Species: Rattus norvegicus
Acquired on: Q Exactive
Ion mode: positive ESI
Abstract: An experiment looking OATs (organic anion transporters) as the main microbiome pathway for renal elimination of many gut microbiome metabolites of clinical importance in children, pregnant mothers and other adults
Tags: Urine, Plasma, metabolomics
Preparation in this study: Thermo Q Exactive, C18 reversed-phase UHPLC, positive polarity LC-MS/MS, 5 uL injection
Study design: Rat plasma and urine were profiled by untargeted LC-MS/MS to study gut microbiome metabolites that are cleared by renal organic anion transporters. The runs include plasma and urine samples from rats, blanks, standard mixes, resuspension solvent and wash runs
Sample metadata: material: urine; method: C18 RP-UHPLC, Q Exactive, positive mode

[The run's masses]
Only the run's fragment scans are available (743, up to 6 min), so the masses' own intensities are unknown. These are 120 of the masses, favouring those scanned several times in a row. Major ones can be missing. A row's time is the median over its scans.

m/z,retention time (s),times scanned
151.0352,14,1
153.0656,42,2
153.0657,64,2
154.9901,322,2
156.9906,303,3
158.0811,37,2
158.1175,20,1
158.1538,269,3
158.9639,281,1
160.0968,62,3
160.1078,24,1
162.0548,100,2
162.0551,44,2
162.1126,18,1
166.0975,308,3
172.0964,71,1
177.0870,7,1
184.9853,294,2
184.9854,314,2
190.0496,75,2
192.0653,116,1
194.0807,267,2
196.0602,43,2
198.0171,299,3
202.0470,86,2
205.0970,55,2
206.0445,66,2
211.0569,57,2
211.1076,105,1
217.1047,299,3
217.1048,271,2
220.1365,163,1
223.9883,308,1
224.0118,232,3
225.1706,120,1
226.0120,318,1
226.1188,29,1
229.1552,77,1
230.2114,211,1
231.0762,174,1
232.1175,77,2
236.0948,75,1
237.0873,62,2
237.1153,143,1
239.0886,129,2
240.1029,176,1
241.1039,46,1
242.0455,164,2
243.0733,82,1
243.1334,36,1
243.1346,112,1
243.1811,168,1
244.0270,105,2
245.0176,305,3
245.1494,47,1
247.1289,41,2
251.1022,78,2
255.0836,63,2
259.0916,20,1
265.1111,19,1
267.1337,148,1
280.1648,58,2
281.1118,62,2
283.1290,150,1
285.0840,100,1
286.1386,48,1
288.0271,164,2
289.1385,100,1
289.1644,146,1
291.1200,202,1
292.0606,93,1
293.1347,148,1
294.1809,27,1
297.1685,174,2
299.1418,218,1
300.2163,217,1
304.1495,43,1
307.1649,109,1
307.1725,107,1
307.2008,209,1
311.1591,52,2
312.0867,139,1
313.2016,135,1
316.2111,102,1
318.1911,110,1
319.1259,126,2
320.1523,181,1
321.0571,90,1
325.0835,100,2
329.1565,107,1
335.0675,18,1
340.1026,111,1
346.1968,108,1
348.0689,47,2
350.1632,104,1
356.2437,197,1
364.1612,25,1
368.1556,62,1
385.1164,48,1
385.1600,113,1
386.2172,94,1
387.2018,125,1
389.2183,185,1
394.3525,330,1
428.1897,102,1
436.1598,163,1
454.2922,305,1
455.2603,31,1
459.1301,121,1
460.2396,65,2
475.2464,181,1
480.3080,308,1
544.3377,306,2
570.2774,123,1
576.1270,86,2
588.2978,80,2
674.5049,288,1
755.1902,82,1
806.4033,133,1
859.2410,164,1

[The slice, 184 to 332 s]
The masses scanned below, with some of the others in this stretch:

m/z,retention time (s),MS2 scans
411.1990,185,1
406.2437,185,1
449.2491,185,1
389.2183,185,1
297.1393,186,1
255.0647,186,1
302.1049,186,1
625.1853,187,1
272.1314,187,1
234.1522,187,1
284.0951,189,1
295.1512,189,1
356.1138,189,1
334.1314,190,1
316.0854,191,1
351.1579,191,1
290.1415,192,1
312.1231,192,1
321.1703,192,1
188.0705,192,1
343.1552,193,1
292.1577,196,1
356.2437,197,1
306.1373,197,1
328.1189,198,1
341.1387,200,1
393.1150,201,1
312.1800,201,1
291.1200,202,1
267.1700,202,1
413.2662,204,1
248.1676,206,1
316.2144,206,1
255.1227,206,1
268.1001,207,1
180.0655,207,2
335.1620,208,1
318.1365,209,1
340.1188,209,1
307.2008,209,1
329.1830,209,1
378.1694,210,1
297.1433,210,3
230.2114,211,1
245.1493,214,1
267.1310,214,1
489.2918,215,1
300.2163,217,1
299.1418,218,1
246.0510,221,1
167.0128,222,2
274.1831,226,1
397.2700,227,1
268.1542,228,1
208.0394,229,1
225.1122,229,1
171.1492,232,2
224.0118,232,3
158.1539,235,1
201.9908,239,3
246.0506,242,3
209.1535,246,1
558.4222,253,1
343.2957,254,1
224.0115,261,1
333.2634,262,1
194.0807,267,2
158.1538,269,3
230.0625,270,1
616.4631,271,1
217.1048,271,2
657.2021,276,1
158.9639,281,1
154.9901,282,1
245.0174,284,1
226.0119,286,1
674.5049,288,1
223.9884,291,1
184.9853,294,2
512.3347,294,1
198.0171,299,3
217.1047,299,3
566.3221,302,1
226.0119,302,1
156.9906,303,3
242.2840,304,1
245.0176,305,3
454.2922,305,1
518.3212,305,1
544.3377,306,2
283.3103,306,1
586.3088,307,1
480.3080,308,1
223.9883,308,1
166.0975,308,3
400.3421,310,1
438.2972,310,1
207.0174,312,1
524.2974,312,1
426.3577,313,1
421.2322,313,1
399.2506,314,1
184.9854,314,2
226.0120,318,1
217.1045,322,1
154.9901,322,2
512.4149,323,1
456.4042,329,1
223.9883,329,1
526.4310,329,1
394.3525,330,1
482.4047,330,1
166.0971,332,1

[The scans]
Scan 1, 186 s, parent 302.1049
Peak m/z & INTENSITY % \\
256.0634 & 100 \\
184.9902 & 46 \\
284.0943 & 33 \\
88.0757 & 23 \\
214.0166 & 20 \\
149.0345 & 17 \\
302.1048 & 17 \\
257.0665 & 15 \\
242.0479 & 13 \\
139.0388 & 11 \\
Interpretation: [M+H]+ of C13H19NO5S, probably 4-[3-hydroxypropyl(propyl)sulfamoyl]benzoic acid, CCCN(CCCO)S(=O)(=O)c1ccc(C(=O)O)cc1. Confidence 0.77. Likely class: Benzene and substituted derivatives.
Possible structures for C13H19NO5S [M+H]+ (probability): 4-[3-hydroxypropyl(propyl)sulfamoyl]benzoic acid, CCCN(CCCO)S(=O)(=O)c1ccc(C(=O)O)cc1 (0.77) | something else (0.23)
Peaks: 88.0757 C4H10NO+ | 139.0388 C7H7O3+ (loss of C6H13NO2S) | 184.9902 C7H5O4S+ (piece *S(=O)(=O)c1ccc(C(=O)O)cc1) | 214.0166 C8H8NO4S+ (loss of C5H12O) | 242.0479 C10H12NO4S+ (piece *N(CCC)S(=O)(=O)c1ccc(C(=O)O)cc1) | 256.0634 C11H14NO4S+ (loss of C2H6O) | 284.0943 C13H18NO4S+ (loss of H2O) | 302.1048 precursor

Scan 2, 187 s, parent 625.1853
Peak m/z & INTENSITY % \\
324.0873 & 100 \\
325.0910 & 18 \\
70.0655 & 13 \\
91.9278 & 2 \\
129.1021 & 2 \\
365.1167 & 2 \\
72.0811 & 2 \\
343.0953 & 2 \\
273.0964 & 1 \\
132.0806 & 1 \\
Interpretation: Appears at about the same time as scan 1, and the two masses fit one molecule, C13H19NO5S, as [M+H]+ there and [2M+Na]+ here. [2M+Na]+ of C13H19NO5S, probably 4-[3-hydroxypropyl(propyl)sulfamoyl]benzoic acid, CCCN(CCCO)S(=O)(=O)c1ccc(C(=O)O)cc1. Confidence 0.72. Likely class: Benzene and substituted derivatives. This ion alone may not settle the call.
Peaks: 70.0655 C4H8N+

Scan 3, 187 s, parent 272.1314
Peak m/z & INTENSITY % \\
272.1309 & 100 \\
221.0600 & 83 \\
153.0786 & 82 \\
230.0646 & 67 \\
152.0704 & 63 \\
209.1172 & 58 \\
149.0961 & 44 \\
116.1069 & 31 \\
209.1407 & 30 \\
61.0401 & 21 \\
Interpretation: Tentative composition C13H22NO3S+. This ion alone may not settle the call. Confidence 0.89.
Peaks: 116.1069 C6H14NO+ (loss of C7H8O2S) | 149.0961 C10H13O+ (loss of C3H9NO2S) | 152.0704 C8H10NO2+ (loss of C5H12OS) | 153.0786 C8H11NO2+• | 209.1172 C12H17O3+ (loss of CH5NS) | 209.1407 C12H19NO2+• | 272.1309 precursor

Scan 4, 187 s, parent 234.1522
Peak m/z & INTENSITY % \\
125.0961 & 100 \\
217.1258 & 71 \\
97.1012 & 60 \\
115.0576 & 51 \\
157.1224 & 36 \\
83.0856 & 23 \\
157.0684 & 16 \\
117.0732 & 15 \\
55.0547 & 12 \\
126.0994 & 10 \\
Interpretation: C11H24NO2S+; most likely C11H20O2S as [M+NH4]+. No structure assigned. A better scan would help confirm this. Confidence 0.70.
Peaks: 55.0547 C4H7+ (loss of C7H17NO2S) | 83.0856 C6H11+ (loss of C5H13NO2S) | 97.1012 C7H13+ (loss of C4H11NO2S) | 115.0576 C6H11S+ (loss of C5H13NO2) | 117.0732 C6H13S+ (loss of C5H11NO2) | 125.0961 C8H13O+ | 157.0684 C8H13OS+ | 157.1224 C9H17O2+ (loss of C2H7NS) | 217.1258 C11H21O2S+ (loss of NH3)

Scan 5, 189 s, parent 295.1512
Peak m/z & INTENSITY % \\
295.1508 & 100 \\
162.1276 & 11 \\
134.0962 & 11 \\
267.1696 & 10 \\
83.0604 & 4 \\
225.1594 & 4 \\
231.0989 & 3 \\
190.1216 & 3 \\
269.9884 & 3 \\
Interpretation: Tentative composition C14H24NaO5+. This ion alone may not settle the call.

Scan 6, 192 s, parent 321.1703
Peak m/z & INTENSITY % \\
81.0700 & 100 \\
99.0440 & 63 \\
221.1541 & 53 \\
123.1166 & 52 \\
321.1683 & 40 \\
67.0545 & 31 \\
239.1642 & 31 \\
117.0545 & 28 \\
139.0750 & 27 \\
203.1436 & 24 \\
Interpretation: Ranked ion formulas (unconfirmed): C18H25O5+ 0.81. If right, neutral C18H24O5, [M+H]+. If C18H25O5+: fragment formulas: 239.1642 C14H23O3+, 221.1541 C14H21O2+, 203.1436 C14H19O+, 139.0750 C8H11O2+, 123.1166 C9H15+, 117.0545 C5H9O3+, 99.0440 C5H7O2+, 81.0700 C6H9+, 67.0545 C5H7+.

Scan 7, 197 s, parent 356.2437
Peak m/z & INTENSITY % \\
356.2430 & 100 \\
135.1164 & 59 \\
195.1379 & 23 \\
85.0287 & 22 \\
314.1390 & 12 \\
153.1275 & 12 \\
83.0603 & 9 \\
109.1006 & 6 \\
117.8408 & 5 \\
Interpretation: Tentative composition C19H34NO5+. Confidence 0.51.
Peaks: 85.0287 C4H5O2+ | 109.1006 C8H13+ | 135.1164 C10H15+ | 153.1275 C10H17O+ | 195.1379 C12H19O2+ (loss of C7H15NO3) | 356.2430 precursor

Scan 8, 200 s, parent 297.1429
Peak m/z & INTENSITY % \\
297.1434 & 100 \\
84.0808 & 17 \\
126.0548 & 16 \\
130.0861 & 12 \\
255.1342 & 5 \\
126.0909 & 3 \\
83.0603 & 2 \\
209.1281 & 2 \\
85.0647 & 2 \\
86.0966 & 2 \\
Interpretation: C14H21N2O5+; most likely C14H20N2O5 as [M+H]+. No structure assigned. Confidence 0.96. Likely class: Carboxylic acids and derivatives.
Possible structures (probability): CC(=O)NC(CCCCn1ccc(=O)c(O)c1C)C(=O)O as [M+H]+ (in silico) (0.07) | CC(=O)NC(CCCC[n+]1cc(O)cc(CO)c1)C(=O)O as [M]+ (0.06) | CC(=O)NC(CCCCn1cc(O)c(=O)cc1C)C(=O)O as [M+H]+ (in silico) (0.05) | something else (0.82)
Peaks: 83.0603 C4H7N2+ | 84.0808 C5H10N+ | 85.0647 C5H9O+ | 86.0966 C5H12N+ | 126.0548 C6H8NO2+ (loss of C8H13NO3) | 126.0909 C7H12NO+ (loss of C7H9NO4) | 130.0861 C6H12NO2+ (loss of C8H9NO3) | 209.1281 C11H17N2O2+ (loss of C3H4O3) | 255.1342 C12H19N2O4+ (loss of C2H2O) | 297.1434 precursor

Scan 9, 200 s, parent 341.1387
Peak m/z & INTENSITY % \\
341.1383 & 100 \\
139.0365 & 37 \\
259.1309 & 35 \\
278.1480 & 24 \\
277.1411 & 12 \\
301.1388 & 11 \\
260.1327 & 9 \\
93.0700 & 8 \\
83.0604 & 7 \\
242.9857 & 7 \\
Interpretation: By mass alone: 93.0700 C7H9+, 83.0604 C4H7N2+.

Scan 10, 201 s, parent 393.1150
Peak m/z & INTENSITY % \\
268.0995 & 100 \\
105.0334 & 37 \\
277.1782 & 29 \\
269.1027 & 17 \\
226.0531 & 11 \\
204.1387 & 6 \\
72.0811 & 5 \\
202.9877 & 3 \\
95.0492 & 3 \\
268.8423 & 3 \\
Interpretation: C15H25N2O6S2+; most likely C15H24N2O6S2 as [M+H]+. No structure assigned. Confidence 0.95. Likely class: Benzene and substituted derivatives.
Possible structures for C15H24N2O6S2 [M+H]+ (probability): CCCN(CCC)S(=O)(=O)c1ccc(C(=O)NCCS(=O)(=O)O)cc1 (in silico) (0.23) | something else (0.77)
Peaks: 72.0811 C4H10N+ | 105.0334 C7H5O+ | 204.1387 C13H18NO+ (loss of C2H7NO5S2) | 226.0531 C10H12NO3S+ (loss of C5H13NO3S) | 268.0995 C13H18NO3S+ (loss of C2H7NO3S)

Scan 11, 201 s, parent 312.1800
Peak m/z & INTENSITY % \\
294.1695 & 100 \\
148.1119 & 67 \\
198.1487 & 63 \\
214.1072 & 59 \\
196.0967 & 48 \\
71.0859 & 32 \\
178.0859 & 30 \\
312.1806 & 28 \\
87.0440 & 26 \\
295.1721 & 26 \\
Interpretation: Composition C16H26NO5+; not identified further. Confidence 0.99.
Peaks: 71.0859 C5H11+ | 87.0440 C4H7O2+ | 148.1119 C10H14N+ (loss of C6H12O5) | 178.0859 C10H12NO2+ (loss of C6H14O3) | 196.0967 C10H14NO3+ (loss of C6H12O2) | 198.1487 C11H20NO2+ (loss of C5H6O3) | 214.1072 C10H16NO4+ (loss of C6H10O) | 294.1695 C16H24NO4+ (loss of H2O) | 312.1806 precursor

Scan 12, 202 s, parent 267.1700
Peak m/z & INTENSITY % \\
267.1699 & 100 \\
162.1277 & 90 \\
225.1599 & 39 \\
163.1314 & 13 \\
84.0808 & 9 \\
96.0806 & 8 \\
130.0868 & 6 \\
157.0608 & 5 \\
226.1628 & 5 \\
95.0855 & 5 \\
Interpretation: Composition C14H23N2O3+; not identified further. Confidence 0.97. Likely class: Carboxylic acids and derivatives.
Peaks: 84.0808 C5H10N+ (loss of C9H13NO3) | 95.0855 C7H11+ (loss of C7H12N2O3) | 96.0806 C6H10N+ (loss of C8H13NO3) | 130.0868 C6H12NO2+ (loss of C8H11NO) | 157.0608 C6H9N2O3+ (loss of C8H14) | 162.1277 C11H16N+ (loss of C3H7NO3) | 225.1599 C12H21N2O2+ (loss of C2H2O) | 267.1699 precursor

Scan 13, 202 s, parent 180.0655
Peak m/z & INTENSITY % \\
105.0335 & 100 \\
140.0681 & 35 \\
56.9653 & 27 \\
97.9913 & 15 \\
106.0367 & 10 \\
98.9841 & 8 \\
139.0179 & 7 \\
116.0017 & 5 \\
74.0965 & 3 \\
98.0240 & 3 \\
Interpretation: Composition C9H10NO3+; not identified further. Confidence 0.98. Likely class: Benzene and substituted derivatives.
Peaks: 105.0335 C7H5O+ (loss of C2H5NO2)

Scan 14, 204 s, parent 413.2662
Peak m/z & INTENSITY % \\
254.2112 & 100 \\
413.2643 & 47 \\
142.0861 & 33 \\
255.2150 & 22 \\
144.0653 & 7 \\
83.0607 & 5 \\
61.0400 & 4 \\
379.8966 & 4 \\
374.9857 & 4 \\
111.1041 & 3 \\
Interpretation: By mass alone: 144.0653 C6H10NO3+, 142.0861 C7H12NO2+.

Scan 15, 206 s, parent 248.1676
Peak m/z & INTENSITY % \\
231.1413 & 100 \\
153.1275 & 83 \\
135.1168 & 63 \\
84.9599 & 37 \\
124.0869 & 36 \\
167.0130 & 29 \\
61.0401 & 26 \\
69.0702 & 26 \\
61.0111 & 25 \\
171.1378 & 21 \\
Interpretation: Composition C12H26NO2S+; not identified further. Confidence 0.98.
Peaks: 61.0111 C2H5S+ (loss of C10H21NO2) | 69.0702 C5H9+ (loss of C7H17NO2S) | 135.1168 C10H15+ | 153.1275 C10H17O+ | 171.1378 C10H19O2+ (loss of C2H7NS) | 231.1413 C12H23O2S+ (loss of NH3)

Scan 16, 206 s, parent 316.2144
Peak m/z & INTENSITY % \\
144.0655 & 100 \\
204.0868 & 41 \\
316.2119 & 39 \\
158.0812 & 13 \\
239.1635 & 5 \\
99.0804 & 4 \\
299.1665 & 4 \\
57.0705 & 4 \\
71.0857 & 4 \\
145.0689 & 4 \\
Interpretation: Unknown.

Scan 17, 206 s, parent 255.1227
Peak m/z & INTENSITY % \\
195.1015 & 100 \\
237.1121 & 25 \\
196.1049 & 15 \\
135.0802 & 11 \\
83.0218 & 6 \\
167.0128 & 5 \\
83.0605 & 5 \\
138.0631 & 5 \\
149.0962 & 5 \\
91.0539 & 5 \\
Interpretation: C13H19O5+; most likely C13H18O5 as [M+H]+. No structure assigned. Confidence 0.95.
Possible structures for C13H18O5 [M+H]+ (probability): 3,4-dimethyl-5-carboxyethyl-2-furanbutanoic acid, Cc1c(CCCC(=O)O)oc(CCC(=O)O)c1C (0.49) | 4-methyl-5-carboxyethyl-2-furanpentanoic acid, Cc1cc(CCCCC(=O)O)oc1CCC(=O)O (0.11) | something else (0.40)
Peaks: 91.0539 C7H7+ (loss of C6H12O5) | 135.0802 C9H11O+ (loss of C4H8O4) | 149.0962 C10H13O+ (loss of C3H6O4) | 195.1015 C11H15O3+ (loss of C2H4O2) | 237.1121 C13H17O4+ (loss of H2O)

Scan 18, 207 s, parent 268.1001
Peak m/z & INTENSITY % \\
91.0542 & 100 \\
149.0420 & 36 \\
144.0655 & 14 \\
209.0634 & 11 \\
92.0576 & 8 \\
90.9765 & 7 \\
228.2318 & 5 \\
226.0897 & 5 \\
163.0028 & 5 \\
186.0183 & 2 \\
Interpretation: [M+H]+ of C13H17NO3S; best candidate, uncertain: methyl (2R)-2-acetamido-3-benzylsulfanylpropanoate, COC(=O)C(CSCc1ccccc1)NC(C)=O. Confidence 0.67.
Possible structures for C13H17NO3S [M+H]+ (probability): methyl (2R)-2-acetamido-3-benzylsulfanylpropanoate, COC(=O)C(CSCc1ccccc1)NC(C)=O (0.67) | something else (0.33)
Peaks: 91.0542 C7H7+ (loss of C6H11NO3S) | 144.0655 C6H10NO3+ (loss of C7H8S) | 149.0420 C9H9S+ (loss of C4H9NO3) | 209.0634 C11H13O2S+ (loss of C2H5NO) | 226.0897 C11H16NO2S+ (loss of C2H2O)

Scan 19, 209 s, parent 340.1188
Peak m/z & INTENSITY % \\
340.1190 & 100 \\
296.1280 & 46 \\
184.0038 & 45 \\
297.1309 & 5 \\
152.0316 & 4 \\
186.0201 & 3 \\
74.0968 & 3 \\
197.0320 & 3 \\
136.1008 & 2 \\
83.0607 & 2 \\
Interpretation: Neutral losses: CO2 to 296.1280. By mass alone: 83.0607 C4H7N2+, 74.0968 C4H12N+.

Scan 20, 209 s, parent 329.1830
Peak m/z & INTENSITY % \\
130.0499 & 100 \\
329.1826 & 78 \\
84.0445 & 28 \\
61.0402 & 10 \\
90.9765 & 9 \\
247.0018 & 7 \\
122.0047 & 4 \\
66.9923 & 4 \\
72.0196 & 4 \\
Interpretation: C17H26N2NaO3+; most likely C17H26N2O3 as [M+Na]+. No structure assigned. Confidence 0.89.
Peaks: 84.0445 C4H6NO+ | 130.0499 C5H8NO3+ (loss of C12H18NNa) | 329.1826 precursor

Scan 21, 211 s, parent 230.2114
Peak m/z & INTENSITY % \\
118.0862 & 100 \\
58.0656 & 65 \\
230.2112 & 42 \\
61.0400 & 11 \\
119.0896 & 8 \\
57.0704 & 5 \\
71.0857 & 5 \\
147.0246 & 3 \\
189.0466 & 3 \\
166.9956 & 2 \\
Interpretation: Composition C13H28NO2+; not identified further. Confidence 1.00.
Possible structures for C13H28NO2 [M]+ (probability): (2-methoxy-2-oxoethyl)-dimethyl-octylazanium, CCCCCCCC[N+](C)(C)CC(=O)OC (0.25) | something else (0.75)
Peaks: 57.0704 C4H9+ (loss of C9H19NO2) | 58.0656 C3H8N+ (loss of C10H20O2) | 71.0857 C5H11+ (loss of C8H17NO2) | 118.0862 C5H12NO2+ (loss of C8H16) | 230.2112 precursor

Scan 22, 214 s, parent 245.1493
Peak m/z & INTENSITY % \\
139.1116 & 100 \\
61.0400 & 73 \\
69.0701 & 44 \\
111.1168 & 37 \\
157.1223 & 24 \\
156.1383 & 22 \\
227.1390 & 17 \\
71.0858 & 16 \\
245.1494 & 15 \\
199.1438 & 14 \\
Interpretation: Composition C11H21N2O4+; not identified further. Confidence 1.00.
Peaks: 69.0701 C5H9+ (loss of C6H12N2O4) | 71.0858 C5H11+ (loss of C6H10N2O4) | 111.1168 C8H15+ (loss of C3H6N2O4) | 139.1116 C9H15O+ (loss of C2H6N2O3) | 156.1383 C9H18NO+ (loss of C2H3NO3) | 157.1223 C9H17O2+ (loss of C2H4N2O2) | 199.1438 C10H19N2O2+ (loss of CH2O2) | 227.1390 C11H19N2O3+ (loss of H2O) | 245.1494 precursor

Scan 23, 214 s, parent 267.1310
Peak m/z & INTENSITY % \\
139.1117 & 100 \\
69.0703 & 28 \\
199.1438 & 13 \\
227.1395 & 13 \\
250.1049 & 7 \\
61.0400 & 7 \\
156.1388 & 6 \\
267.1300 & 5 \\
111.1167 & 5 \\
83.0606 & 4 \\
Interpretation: [M+Na]+ of C11H20N2O4; best candidate, uncertain: 2-(carbamoylcarbamoyl)-2-ethyl-3-methylhexanoic acid, CCCC(C)C(CC)(C(=O)O)C(=O)NC(N)=O. This ion alone may not settle the call. Confidence 0.61.
Peaks: 69.0703 C5H9+ (loss of C6H11N2NaO4) | 83.0606 C4H7N2+ (loss of C7H13NaO4) | 111.1167 C8H15+ (loss of C3H5N2NaO4) | 139.1117 C9H15O+ (loss of C2H5N2NaO3) | 156.1388 C9H18NO+ (loss of C2H2NNaO3) | 199.1438 C10H19N2O2+ (loss of CHNaO2) | 227.1395 C11H19N2O3+ (loss of HNaO) | 250.1049 C11H17NNaO4+ (loss of NH3) | 267.1300 precursor

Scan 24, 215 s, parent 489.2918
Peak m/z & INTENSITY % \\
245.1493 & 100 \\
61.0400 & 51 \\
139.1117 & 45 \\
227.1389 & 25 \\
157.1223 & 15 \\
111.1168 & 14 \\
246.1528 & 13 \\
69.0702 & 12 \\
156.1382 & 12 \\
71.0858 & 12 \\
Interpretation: Elutes with scan 23, and the two masses fit one molecule, C11H20N2O4, as [M+Na]+ there and [2M+H]+ here. So this ion is probably C22H41N4O8+.
Peaks: 69.0702 C5H9+ | 71.0858 C5H11+ | 111.1168 C8H15+ | 139.1117 C9H15O+ | 156.1382 C9H18NO+ | 157.1223 C9H17O2+ | 227.1389 C11H19N2O3+ | 245.1493 C11H21N2O4+

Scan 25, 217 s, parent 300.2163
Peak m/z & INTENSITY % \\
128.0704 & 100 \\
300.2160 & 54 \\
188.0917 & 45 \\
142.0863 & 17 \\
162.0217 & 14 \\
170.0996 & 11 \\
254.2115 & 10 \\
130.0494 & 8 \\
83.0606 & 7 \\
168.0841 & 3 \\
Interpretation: C16H30NO4+; most likely C16H29NO4 as [M+H]+. No structure assigned. Confidence 0.97. Likely class: Carboxylic acids and derivatives.
Possible structures for C16H29NO4 [M+H]+ (probability): 4-(2-ethylhexoxy)-4-oxo-2-pyrrolidin-1-ylbutanoic acid, CCCCC(CC)COC(=O)CC(C(=O)O)N1CCCC1 (0.22) | CCCCC(CC)COC(=O)CCN1CCCC1C(=O)O (in silico) (0.08) | something else (0.70)
Peaks: 128.0704 C6H10NO2+ (loss of C10H20O2) | 130.0494 C5H8NO3+ (loss of C11H22O) | 142.0863 C7H12NO2+ (loss of C9H18O2) | 188.0917 C8H14NO4+ (loss of C8H16) | 254.2115 C15H28NO2+ (loss of CH2O2) | 300.2160 precursor

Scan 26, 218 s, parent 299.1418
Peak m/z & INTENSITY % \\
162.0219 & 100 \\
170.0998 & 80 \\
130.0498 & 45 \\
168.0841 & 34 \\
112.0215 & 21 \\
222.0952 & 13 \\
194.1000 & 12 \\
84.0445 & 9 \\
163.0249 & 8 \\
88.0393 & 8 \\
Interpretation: Best formula C14H22N2O3S as [M+H]+; not identified further.
Peaks: 84.0445 C4H6NO+ | 88.0393 C3H6NO2+ | 112.0215 C5H6NS+ (loss of C9H17NO3) | 130.0498 C5H8NO3+ (loss of C9H15NS) | 162.0219 C5H8NO3S+ (loss of C9H15N) | 168.0841 C9H14NS+ (loss of C5H9NO3) | 170.0998 C9H16NS+ (loss of C5H7NO3) | 194.1000 C11H16NS+ (loss of C3H7NO3) | 222.0952 C12H16NOS+ (loss of C2H7NO2)

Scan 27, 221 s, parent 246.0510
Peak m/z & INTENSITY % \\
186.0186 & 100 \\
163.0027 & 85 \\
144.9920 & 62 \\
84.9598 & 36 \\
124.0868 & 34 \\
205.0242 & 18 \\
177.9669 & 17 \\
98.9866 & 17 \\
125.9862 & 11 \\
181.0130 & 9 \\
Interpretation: Not annotated.

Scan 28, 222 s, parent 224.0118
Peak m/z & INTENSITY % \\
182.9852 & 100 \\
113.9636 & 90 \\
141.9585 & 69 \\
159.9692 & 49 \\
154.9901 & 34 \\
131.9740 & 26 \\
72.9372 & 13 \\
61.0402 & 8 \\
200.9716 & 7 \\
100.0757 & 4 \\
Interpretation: Reads as inorganic or metal-containing ion. Confidence 0.80.

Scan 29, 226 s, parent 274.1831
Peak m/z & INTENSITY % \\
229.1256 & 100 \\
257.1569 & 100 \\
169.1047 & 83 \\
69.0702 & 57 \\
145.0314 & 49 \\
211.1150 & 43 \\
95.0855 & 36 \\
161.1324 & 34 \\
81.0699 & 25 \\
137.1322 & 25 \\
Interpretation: Composition C14H28NO2S+; not identified further. Confidence 0.93.
Peaks: 69.0702 C5H9+ | 81.0699 C6H9+ (loss of C8H19NO2S) | 95.0855 C7H11+ (loss of C7H17NO2S) | 137.1322 C10H17+ (loss of C4H11NO2S) | 145.0314 C6H9O2S+ (loss of C8H19N) | 161.1324 C12H17+ | 169.1047 C10H17S+ (loss of C4H11NO2) | 211.1150 C12H19OS+ | 229.1256 C12H21O2S+ (loss of C2H7N) | 257.1569 C14H25O2S+ (loss of NH3)

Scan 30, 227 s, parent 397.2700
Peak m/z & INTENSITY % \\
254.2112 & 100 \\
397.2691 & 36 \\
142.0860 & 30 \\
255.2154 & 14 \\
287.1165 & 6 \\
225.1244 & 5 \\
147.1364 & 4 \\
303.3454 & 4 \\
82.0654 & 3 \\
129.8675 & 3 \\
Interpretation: By mass alone: 142.0860 C7H12NO2+. Ranked ion formulas (unconfirmed): C21H37N2O5+ 0.15.

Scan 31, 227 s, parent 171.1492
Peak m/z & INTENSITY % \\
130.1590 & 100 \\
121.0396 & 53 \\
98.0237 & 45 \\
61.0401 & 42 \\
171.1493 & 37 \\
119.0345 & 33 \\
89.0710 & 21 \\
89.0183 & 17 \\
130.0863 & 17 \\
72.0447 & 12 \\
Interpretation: Tentative composition C9H19N2O+. This spectrum alone may not be enough to confirm it. Some main peaks are unassigned, so the spectrum may be mixed.

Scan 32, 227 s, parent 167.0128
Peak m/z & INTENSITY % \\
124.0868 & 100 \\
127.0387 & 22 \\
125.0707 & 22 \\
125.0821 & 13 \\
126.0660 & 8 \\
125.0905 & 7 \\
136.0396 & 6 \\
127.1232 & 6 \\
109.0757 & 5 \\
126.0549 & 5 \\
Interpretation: Reads as iron adduct ion (FeC5H12ONa+). A better scan would help confirm this. Confidence 0.90.

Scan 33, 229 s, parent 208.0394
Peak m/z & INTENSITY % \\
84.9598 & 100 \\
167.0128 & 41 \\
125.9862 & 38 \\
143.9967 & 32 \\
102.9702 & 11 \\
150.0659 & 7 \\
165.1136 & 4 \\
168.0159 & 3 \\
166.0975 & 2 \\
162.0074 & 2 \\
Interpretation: Reads as calcium adduct ion (CaC7H10N3O2+). Confidence 0.60.

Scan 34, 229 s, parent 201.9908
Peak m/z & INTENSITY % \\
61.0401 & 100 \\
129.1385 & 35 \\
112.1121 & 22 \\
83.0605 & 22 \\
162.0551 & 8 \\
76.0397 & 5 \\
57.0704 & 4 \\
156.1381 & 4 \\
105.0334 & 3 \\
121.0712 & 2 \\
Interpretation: Reads as inorganic or metal-containing ion. A better scan would help confirm this. Confidence 0.78.

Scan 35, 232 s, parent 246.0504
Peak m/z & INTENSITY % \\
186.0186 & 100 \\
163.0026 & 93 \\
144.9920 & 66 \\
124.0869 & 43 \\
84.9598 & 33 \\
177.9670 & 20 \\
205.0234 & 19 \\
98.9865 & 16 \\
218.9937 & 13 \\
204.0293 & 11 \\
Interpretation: Unknown.

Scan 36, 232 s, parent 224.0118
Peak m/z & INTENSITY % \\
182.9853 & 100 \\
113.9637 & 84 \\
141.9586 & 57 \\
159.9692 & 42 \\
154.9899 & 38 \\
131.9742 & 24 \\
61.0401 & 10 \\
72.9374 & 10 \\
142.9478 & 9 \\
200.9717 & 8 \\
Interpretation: Reads as inorganic or metal-containing ion. Confidence 0.80.

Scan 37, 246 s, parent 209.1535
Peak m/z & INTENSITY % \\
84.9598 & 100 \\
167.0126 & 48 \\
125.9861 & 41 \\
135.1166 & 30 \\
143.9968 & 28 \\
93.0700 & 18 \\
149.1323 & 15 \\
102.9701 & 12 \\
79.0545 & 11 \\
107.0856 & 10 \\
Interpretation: Tentative composition C13H21O2+. Some main peaks are unassigned, so the spectrum may be mixed.

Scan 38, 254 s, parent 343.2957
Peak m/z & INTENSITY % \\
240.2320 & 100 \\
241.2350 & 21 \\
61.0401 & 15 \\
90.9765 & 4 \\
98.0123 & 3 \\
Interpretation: Composition C19H39N2O3+; not identified further. Confidence 1.00. Likely class: Carboxylic acids and derivatives.
Peaks: 240.2320 C15H30NO+ (loss of C4H9NO2)

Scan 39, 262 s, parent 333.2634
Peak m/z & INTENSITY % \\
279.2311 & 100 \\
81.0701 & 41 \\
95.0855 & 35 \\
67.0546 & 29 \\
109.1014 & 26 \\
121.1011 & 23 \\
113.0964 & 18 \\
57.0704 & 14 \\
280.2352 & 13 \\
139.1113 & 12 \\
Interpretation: C18H37O5+; most likely C18H36O5 as [M+H]+. No structure assigned. Confidence 0.94. Likely class: Fatty Acyls.
Possible structures for C18H36O5 [M+H]+ (probability): CCCCCC(O)C(O)CC(O)CCCCCCCCC(=O)O (in silico) (0.05) | 9,10,13-trihydroxystearic acid, CCCCCC(O)CCC(O)C(O)CCCCCCCC(=O)O (0.04) | 9,12,13-trihydroxyoctadecanoic acid, CCCCCC(O)C(O)CCC(O)CCCCCCCC(=O)O (in silico) (0.03) | something else (0.88)
Peaks: 57.0704 C4H9+ | 67.0546 C5H7+ | 81.0701 C6H9+ | 95.0855 C7H11+ | 109.1014 C8H13+ | 113.0964 C7H13O+ | 121.1011 C9H13+ | 139.1113 C9H15O+ | 279.2311 C18H31O2+ (loss of 3 H2O)

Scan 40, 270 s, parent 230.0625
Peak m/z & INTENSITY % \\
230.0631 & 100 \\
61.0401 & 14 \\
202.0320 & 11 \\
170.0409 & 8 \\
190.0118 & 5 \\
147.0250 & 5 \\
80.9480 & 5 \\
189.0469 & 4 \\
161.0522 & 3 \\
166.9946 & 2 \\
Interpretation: Neutral losses: C2H4 to 202.0320, C2H4O2 to 170.0409.

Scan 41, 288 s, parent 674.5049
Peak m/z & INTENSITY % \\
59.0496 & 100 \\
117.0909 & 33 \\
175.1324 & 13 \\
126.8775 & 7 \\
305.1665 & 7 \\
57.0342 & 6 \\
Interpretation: Best structure, with high confidence: PPG (11), CC(O)COC(C)COC(C)COC(C)COC(C)COC(C)COC(C)COC(C)COC(C)COC(C)COC(C)CO (C33H68O12, [M+NH4]+). Confidence 0.93. Likely class: Organooxygen compounds.
Possible structures for C33H68O12 [M+NH4]+ (probability): PPG (11), CC(O)COC(C)COC(C)COC(C)COC(C)COC(C)COC(C)COC(C)COC(C)COC(C)COC(C)CO (0.93) | something else (0.07)
Peaks: 57.0342 C3H5O+ | 59.0496 C3H7O+ | 117.0909 C6H13O2+ | 175.1324 C9H19O3+

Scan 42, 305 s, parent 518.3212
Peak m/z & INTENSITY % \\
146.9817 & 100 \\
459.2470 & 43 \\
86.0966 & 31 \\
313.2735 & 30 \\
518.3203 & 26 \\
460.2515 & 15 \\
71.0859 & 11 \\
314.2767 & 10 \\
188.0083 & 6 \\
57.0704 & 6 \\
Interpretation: Tentatively the lipid LPC 16:0 (C24H50NO7P, [M+Na]+). Confidence 0.70.
Peaks: 57.0704 C4H9+ | 71.0859 C5H11+ | 86.0966 C5H12N+ | 146.9817 C2H5NaO4P+ | 188.0083 C4H8NNaO4P+ | 313.2735 C19H37O3+ | 459.2470 C21H41NaO7P+ (loss of C3H9N) | 518.3203 precursor

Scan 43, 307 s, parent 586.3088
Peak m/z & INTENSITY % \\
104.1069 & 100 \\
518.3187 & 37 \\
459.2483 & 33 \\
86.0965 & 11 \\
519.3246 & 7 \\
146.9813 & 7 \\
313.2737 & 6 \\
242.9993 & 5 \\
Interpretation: By mass alone: 104.1069 C5H14NO+, 86.0965 C5H12N+.

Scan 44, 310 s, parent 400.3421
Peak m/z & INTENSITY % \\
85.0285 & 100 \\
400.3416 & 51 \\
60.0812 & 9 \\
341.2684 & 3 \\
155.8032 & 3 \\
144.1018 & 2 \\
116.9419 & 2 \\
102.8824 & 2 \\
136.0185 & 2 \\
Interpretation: Level 3: CAR 16:0 | C23H45NO4 | [M+H]+.
Peaks: 60.0812 C3H10N+ | 85.0285 C4H5O2+ | 400.3416 precursor

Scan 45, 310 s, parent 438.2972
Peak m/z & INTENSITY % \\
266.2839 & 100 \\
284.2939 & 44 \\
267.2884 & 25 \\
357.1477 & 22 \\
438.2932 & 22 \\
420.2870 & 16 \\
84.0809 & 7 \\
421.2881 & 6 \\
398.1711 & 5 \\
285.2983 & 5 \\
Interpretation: Appears at about the same time as scan 44, and the two masses fit one molecule, C23H45NO4, as [M+H]+ there and [M+K]+ here. Without that clue: C21H45NO6P+; most likely C21H44NO6P as [M+H]+. No structure assigned. Confidence 0.95. Likely class: Glycerophospholipids.
Peaks: 84.0809 C5H10N+ | 266.2839 C18H36N+ (loss of C3H9O6P) | 284.2939 C18H38NO+ (loss of C3H7O5P) | 420.2870 C21H43NO5P+ (loss of H2O) | 438.2932 precursor

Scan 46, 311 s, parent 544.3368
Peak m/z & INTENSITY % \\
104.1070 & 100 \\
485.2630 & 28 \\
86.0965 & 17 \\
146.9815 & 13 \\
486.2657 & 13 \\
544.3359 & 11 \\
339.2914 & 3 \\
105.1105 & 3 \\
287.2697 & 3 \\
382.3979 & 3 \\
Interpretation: [M+Na]+ of LPC 18:1, C26H52NO7P; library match, given at the level the spectrum supports.
Peaks: 86.0965 C5H12N+ | 104.1070 C5H14NO+ | 146.9815 C2H5NaO4P+ | 485.2630 C23H43NaO7P+ (loss of C3H9N) | 544.3359 precursor

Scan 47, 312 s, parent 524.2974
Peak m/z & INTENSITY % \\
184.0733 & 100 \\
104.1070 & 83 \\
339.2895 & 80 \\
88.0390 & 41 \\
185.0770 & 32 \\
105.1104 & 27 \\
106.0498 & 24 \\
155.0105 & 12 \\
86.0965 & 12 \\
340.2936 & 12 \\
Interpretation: Likely the lipid LPS 18:1 (C24H46NO9P, [M+H]+). Confidence 0.89.
Peaks: 86.0965 C5H12N+ | 88.0390 C3H6NO2+ | 104.1070 C5H14NO+ | 106.0498 C3H8NO3+ | 155.0105 C3H8O5P+ | 184.0733 C5H15NO4P+ | 339.2895 C21H39O3+ (loss of C3H8NO6P)

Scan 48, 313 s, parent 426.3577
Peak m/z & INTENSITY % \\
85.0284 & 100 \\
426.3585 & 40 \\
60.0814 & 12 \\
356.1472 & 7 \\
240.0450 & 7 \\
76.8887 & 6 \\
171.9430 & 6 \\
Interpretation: Composition C25H48NO4+; not identified further. Confidence 0.93.
Peaks: 60.0814 C3H10N+ | 85.0284 C4H5O2+ | 426.3585 precursor

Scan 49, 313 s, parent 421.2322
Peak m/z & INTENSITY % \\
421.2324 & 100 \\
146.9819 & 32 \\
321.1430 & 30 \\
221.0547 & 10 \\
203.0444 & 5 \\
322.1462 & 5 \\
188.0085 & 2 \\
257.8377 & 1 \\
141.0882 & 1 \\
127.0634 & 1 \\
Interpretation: C18H39NaO7P+; most likely C18H39O7P as [M+Na]+. No structure assigned. Confidence 1.00.
Possible structures for C18H39O7P [M+Na]+ (probability): Tri(butoxyethyl)phosphate, CCCCOCCOP(=O)(OCCOCCCC)OCCOCCCC (0.17) | something else (0.83)
Peaks: 146.9819 C2H5NaO4P+ | 203.0444 C6H13NaO4P+ | 221.0547 C6H15NaO5P+ | 321.1430 C12H27NaO6P+ (loss of C6H12O) | 421.2324 precursor

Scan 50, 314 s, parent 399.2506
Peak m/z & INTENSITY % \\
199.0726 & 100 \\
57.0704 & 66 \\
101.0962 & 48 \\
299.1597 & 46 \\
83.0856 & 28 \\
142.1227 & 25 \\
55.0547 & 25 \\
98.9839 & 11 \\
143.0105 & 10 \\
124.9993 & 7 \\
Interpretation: Elutes with scan 49, and the two masses fit one molecule, C18H39O7P, as [M+Na]+ there and [M+H]+ here. Best structure, with high confidence: Tri(butoxyethyl)phosphate, CCCCOCCOP(=O)(OCCOCCCC)OCCOCCCC (C18H39O7P, [M+H]+). Confidence 0.97. Likely class: Organic phosphoric acids and derivatives.
Possible structures for C18H39O7P [M+H]+ (probability): Tri(butoxyethyl)phosphate, CCCCOCCOP(=O)(OCCOCCCC)OCCOCCCC (0.97) | something else (0.03)
Peaks: 55.0547 C4H7+ | 57.0704 C4H9+ (piece *CCCC) | 83.0856 C6H11+ | 98.9839 H4O4P+ | 101.0962 C6H13O+ (piece *CCOCCCC) | 124.9993 C2H6O4P+ | 143.0105 C2H8O5P+ | 199.0726 C6H16O5P+

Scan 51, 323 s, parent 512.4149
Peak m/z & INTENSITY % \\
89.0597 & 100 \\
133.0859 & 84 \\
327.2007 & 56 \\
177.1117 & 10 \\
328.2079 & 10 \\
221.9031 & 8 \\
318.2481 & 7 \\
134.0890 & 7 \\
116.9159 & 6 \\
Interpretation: C26H58NO8+; most likely C26H54O8 as [M+NH4]+. No structure assigned. Confidence 0.95. Likely class: Organooxygen compounds.
Peaks: 89.0597 C4H9O2+ | 133.0859 C6H13O3+ | 177.1117 C8H17O4+ | 327.2007 C14H31O8+ (loss of C12H27N)

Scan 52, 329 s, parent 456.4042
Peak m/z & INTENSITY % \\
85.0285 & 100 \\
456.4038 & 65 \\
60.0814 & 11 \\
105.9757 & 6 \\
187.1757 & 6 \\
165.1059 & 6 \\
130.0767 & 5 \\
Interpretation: Composition C27H54NO4+; not identified further. Confidence 0.95.
Peaks: 60.0814 C3H10N+ | 85.0285 C4H5O2+ | 456.4038 precursor

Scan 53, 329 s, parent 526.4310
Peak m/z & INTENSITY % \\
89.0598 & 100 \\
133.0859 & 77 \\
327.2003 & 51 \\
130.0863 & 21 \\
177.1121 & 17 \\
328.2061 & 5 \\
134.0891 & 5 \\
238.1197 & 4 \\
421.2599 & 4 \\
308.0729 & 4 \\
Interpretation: Composition C27H60NO8+; not identified further. Confidence 0.97.
Peaks: 327.2003 C14H31O8+ (loss of C13H29N)

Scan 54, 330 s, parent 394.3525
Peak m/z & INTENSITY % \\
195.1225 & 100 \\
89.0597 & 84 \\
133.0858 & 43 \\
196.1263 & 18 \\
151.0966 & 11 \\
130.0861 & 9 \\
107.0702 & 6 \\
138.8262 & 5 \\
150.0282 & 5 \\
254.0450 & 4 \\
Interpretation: C21H48NO5+; most likely C21H44O5 as [M+NH4]+. No structure assigned. Confidence 0.97.
Possible structures for C21H44O5 [M+NH4]+ (probability): 2-[2-[2-(2-tridecoxyethoxy)ethoxy]ethoxy]ethanol, CCCCCCCCCCCCCOCCOCCOCCOCCO (0.13) | 2-[2-[2-(2-tridecan-7-yloxyethoxy)ethoxy]ethoxy]ethanol, CCCCCCC(CCCCCC)OCCOCCOCCOCCO (0.06) | CCCCCCCCCCCC(C)OCCOCCOCCOCCO (in silico) (0.04) | something else (0.77)
Peaks: 107.0702 C4H11O3+ | 151.0966 C6H15O4+ | 195.1225 C8H19O5+ (loss of C13H29N)

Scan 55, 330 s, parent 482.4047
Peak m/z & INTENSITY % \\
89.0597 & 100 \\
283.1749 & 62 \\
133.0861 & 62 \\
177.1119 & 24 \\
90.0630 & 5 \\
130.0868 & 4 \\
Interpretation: C25H56NO7+; most likely C25H52O7 as [M+NH4]+. No structure assigned. Confidence 0.93. Likely class: Organooxygen compounds.
Possible structures for C25H52O7 [M+NH4]+ (probability): CCCCCCCCCCCCCOCCOCCOCCOCCOCCOCCO (0.28) | CCCCCCCCCCCC(C)OCCOCCOCCOCCOCCOCCO (in silico) (0.06) | something else (0.66)
Peaks: 283.1749 C12H27O7+ (loss of C13H29N)

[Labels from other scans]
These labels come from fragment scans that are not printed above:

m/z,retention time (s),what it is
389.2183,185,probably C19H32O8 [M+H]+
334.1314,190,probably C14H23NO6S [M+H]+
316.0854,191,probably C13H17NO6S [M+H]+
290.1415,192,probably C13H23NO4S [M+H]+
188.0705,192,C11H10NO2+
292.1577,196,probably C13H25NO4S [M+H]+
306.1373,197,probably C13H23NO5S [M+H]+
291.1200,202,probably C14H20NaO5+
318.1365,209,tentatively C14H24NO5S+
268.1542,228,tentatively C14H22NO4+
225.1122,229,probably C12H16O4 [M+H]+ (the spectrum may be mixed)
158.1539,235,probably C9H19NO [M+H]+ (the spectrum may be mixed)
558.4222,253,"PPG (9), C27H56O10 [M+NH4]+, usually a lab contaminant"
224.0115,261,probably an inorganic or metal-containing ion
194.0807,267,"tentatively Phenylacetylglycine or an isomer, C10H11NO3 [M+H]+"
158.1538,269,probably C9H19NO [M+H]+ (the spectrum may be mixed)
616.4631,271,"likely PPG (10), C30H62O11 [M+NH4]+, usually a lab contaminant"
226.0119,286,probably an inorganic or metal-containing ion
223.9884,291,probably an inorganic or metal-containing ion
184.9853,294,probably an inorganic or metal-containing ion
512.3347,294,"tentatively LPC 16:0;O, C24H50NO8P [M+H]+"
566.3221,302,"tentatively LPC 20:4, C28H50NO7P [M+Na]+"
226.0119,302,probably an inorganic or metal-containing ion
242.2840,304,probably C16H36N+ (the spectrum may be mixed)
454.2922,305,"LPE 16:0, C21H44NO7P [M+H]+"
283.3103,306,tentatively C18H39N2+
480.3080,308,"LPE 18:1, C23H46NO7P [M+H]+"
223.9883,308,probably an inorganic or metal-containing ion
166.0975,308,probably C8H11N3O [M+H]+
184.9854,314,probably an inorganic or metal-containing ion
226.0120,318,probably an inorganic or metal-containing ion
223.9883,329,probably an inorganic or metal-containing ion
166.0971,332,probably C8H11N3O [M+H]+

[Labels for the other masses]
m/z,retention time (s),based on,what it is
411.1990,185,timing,probably [M+Na]+ of the molecule that gives 389.2183 (C19H32O8)
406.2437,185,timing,probably [M+NH4]+ of the molecule that gives 389.2183 (C19H32O8)
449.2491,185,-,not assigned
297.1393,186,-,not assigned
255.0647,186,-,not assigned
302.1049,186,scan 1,"likely 4-[3-hydroxypropyl(propyl)sulfamoyl]benzoic acid, C13H19NO5S [M+H]+"
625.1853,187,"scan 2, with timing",probably [2M+Na]+ of the molecule that gives 302.1049 (C13H19NO5S)
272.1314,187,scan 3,tentatively C13H22NO3S+
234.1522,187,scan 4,probably C11H20O2S [M+NH4]+
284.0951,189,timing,probably [M+H-H2O]+ of the molecule that gives 302.1049 (C13H19NO5S)
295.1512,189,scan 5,tentatively C14H24NaO5+
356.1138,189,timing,probably [M+Na]+ of the molecule that gives 334.1314 (C14H23NO6S)
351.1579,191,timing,probably [M+NH4]+ of the molecule that gives 334.1314 (C14H23NO6S)
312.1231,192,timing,probably [M+Na]+ of the molecule that gives 290.1415 (C13H23NO4S)
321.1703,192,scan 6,not assigned
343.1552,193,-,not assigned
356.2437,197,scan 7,tentatively C19H34NO5+
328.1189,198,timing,probably [M+Na]+ of the molecule that gives 306.1373 (C13H23NO5S)
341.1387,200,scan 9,not assigned
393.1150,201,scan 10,probably C15H24N2O6S2 [M+H]+
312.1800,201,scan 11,C16H26NO5+
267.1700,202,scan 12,C14H23N2O3+
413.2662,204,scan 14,not assigned
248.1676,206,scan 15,C12H26NO2S+
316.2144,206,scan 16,not assigned
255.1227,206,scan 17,probably C13H18O5 [M+H]+
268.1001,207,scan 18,"tentatively methyl (2R)-2-acetamido-3-benzylsulfanylpropanoate, C13H17NO3S [M+H]+"
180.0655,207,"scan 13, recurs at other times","C9H10NO3+ (perhaps background, or a peak's tail)"
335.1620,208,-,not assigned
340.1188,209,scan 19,not assigned
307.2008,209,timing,probably [M+H]+ of the molecule that gives 329.1830 (C17H26N2O3)
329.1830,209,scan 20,probably C17H26N2O3 [M+Na]+
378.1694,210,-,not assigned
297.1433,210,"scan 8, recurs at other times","probably C14H20N2O5 [M+H]+ (perhaps background, or a peak's tail)"
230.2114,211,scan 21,C13H28NO2+
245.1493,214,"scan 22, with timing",probably [M+H]+ of the molecule that gives 267.1310 (C11H20N2O4)
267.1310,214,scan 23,"tentatively 2-(carbamoylcarbamoyl)-2-ethyl-3-methylhexanoic acid, C11H20N2O4 [M+Na]+"
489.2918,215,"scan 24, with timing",probably [2M+H]+ of the molecule that gives 267.1310 (C11H20N2O4)
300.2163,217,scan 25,probably C16H29NO4 [M+H]+
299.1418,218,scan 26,probably C14H22N2O3S [M+H]+
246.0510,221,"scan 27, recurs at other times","not assigned (perhaps background, or a peak's tail)"
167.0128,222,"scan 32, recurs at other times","probably an iron adduct ion (perhaps background, or a peak's tail)"
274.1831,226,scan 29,C14H28NO2S+
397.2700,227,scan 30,not assigned
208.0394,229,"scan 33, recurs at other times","probably a calcium adduct ion (perhaps background, or a peak's tail)"
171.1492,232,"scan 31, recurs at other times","tentatively C9H19N2O+ (the spectrum may be mixed) (perhaps background, or a peak's tail)"
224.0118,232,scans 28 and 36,probably an inorganic or metal-containing ion
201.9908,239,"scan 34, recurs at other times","probably an inorganic or metal-containing ion (perhaps background, or a peak's tail)"
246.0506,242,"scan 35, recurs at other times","not assigned (perhaps background, or a peak's tail)"
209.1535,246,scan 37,tentatively C13H21O2+ (the spectrum may be mixed)
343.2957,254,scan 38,C19H39N2O3+
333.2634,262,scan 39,probably C18H36O5 [M+H]+
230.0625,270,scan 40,not assigned
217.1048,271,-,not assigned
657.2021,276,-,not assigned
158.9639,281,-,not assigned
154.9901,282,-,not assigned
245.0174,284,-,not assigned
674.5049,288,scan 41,"PPG (11), C33H68O12 [M+NH4]+, usually a lab contaminant"
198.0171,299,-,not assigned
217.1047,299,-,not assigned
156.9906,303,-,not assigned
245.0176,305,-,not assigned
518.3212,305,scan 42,"tentatively LPC 16:0, C24H50NO7P [M+Na]+"
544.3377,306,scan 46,"putatively LPC 18:1, C26H52NO7P [M+Na]+"
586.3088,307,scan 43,not assigned
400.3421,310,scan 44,"CAR 16:0, C23H45NO4 [M+H]+"
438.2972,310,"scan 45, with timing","probably C21H44NO6P [M+H]+, though it may just be [M+K]+ of the molecule that gives 400.3421 (CAR 16:0)"
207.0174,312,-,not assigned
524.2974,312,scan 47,"likely LPS 18:1, C24H46NO9P [M+H]+"
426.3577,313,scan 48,C25H48NO4+
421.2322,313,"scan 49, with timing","probably [M+Na]+ of the molecule that gives 399.2506 (Tri(butoxyethyl)phosphate), usually a lab contaminant"
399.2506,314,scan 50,"Tri(butoxyethyl)phosphate, C18H39O7P [M+H]+, usually a lab contaminant"
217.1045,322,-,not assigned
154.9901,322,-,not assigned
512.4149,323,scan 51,probably C26H54O8 [M+NH4]+
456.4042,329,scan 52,C27H54NO4+
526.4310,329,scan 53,C27H60NO8+
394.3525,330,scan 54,probably C21H44O5 [M+NH4]+
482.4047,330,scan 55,probably C25H52O7 [M+NH4]+

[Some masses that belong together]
- At 185 s, 3 masses probably come from one molecule, C19H32O8: 389.2183 [M+H]+, 411.1990 [M+Na]+ and 406.2437 [M+NH4]+.
- At 186 s, 3 masses probably come from one molecule, likely 4-[3-hydroxypropyl(propyl)sulfamoyl]benzoic acid (C13H19NO5S): 302.1049 [M+H]+, 284.0951 [M+H-H2O]+ and 625.1853 [2M+Na]+.
- At 190 s, 3 masses probably come from one molecule, C14H23NO6S: 334.1314 [M+H]+, 356.1138 [M+Na]+ and 351.1579 [M+NH4]+.
- At 192 s, 2 masses probably come from one molecule, C13H23NO4S: 290.1415 [M+H]+ and 312.1231 [M+Na]+.
- At 197 s, 2 masses probably come from one molecule, C13H23NO5S: 306.1373 [M+H]+ and 328.1189 [M+Na]+.
- At 209 s, 2 masses probably come from one molecule, C17H26N2O3: 329.1830 [M+Na]+ and 307.2008 [M+H]+.
- At 214 s, 3 masses probably come from one molecule, tentatively 2-(carbamoylcarbamoyl)-2-ethyl-3-methylhexanoic acid (C11H20N2O4): 267.1310 [M+Na]+, 245.1493 [M+H]+ and 489.2918 [2M+H]+.
- At 314 s, 2 masses probably come from one molecule, Tri(butoxyethyl)phosphate (C18H39O7P), usually a lab contaminant: 399.2506 [M+H]+ and 421.2322 [M+Na]+.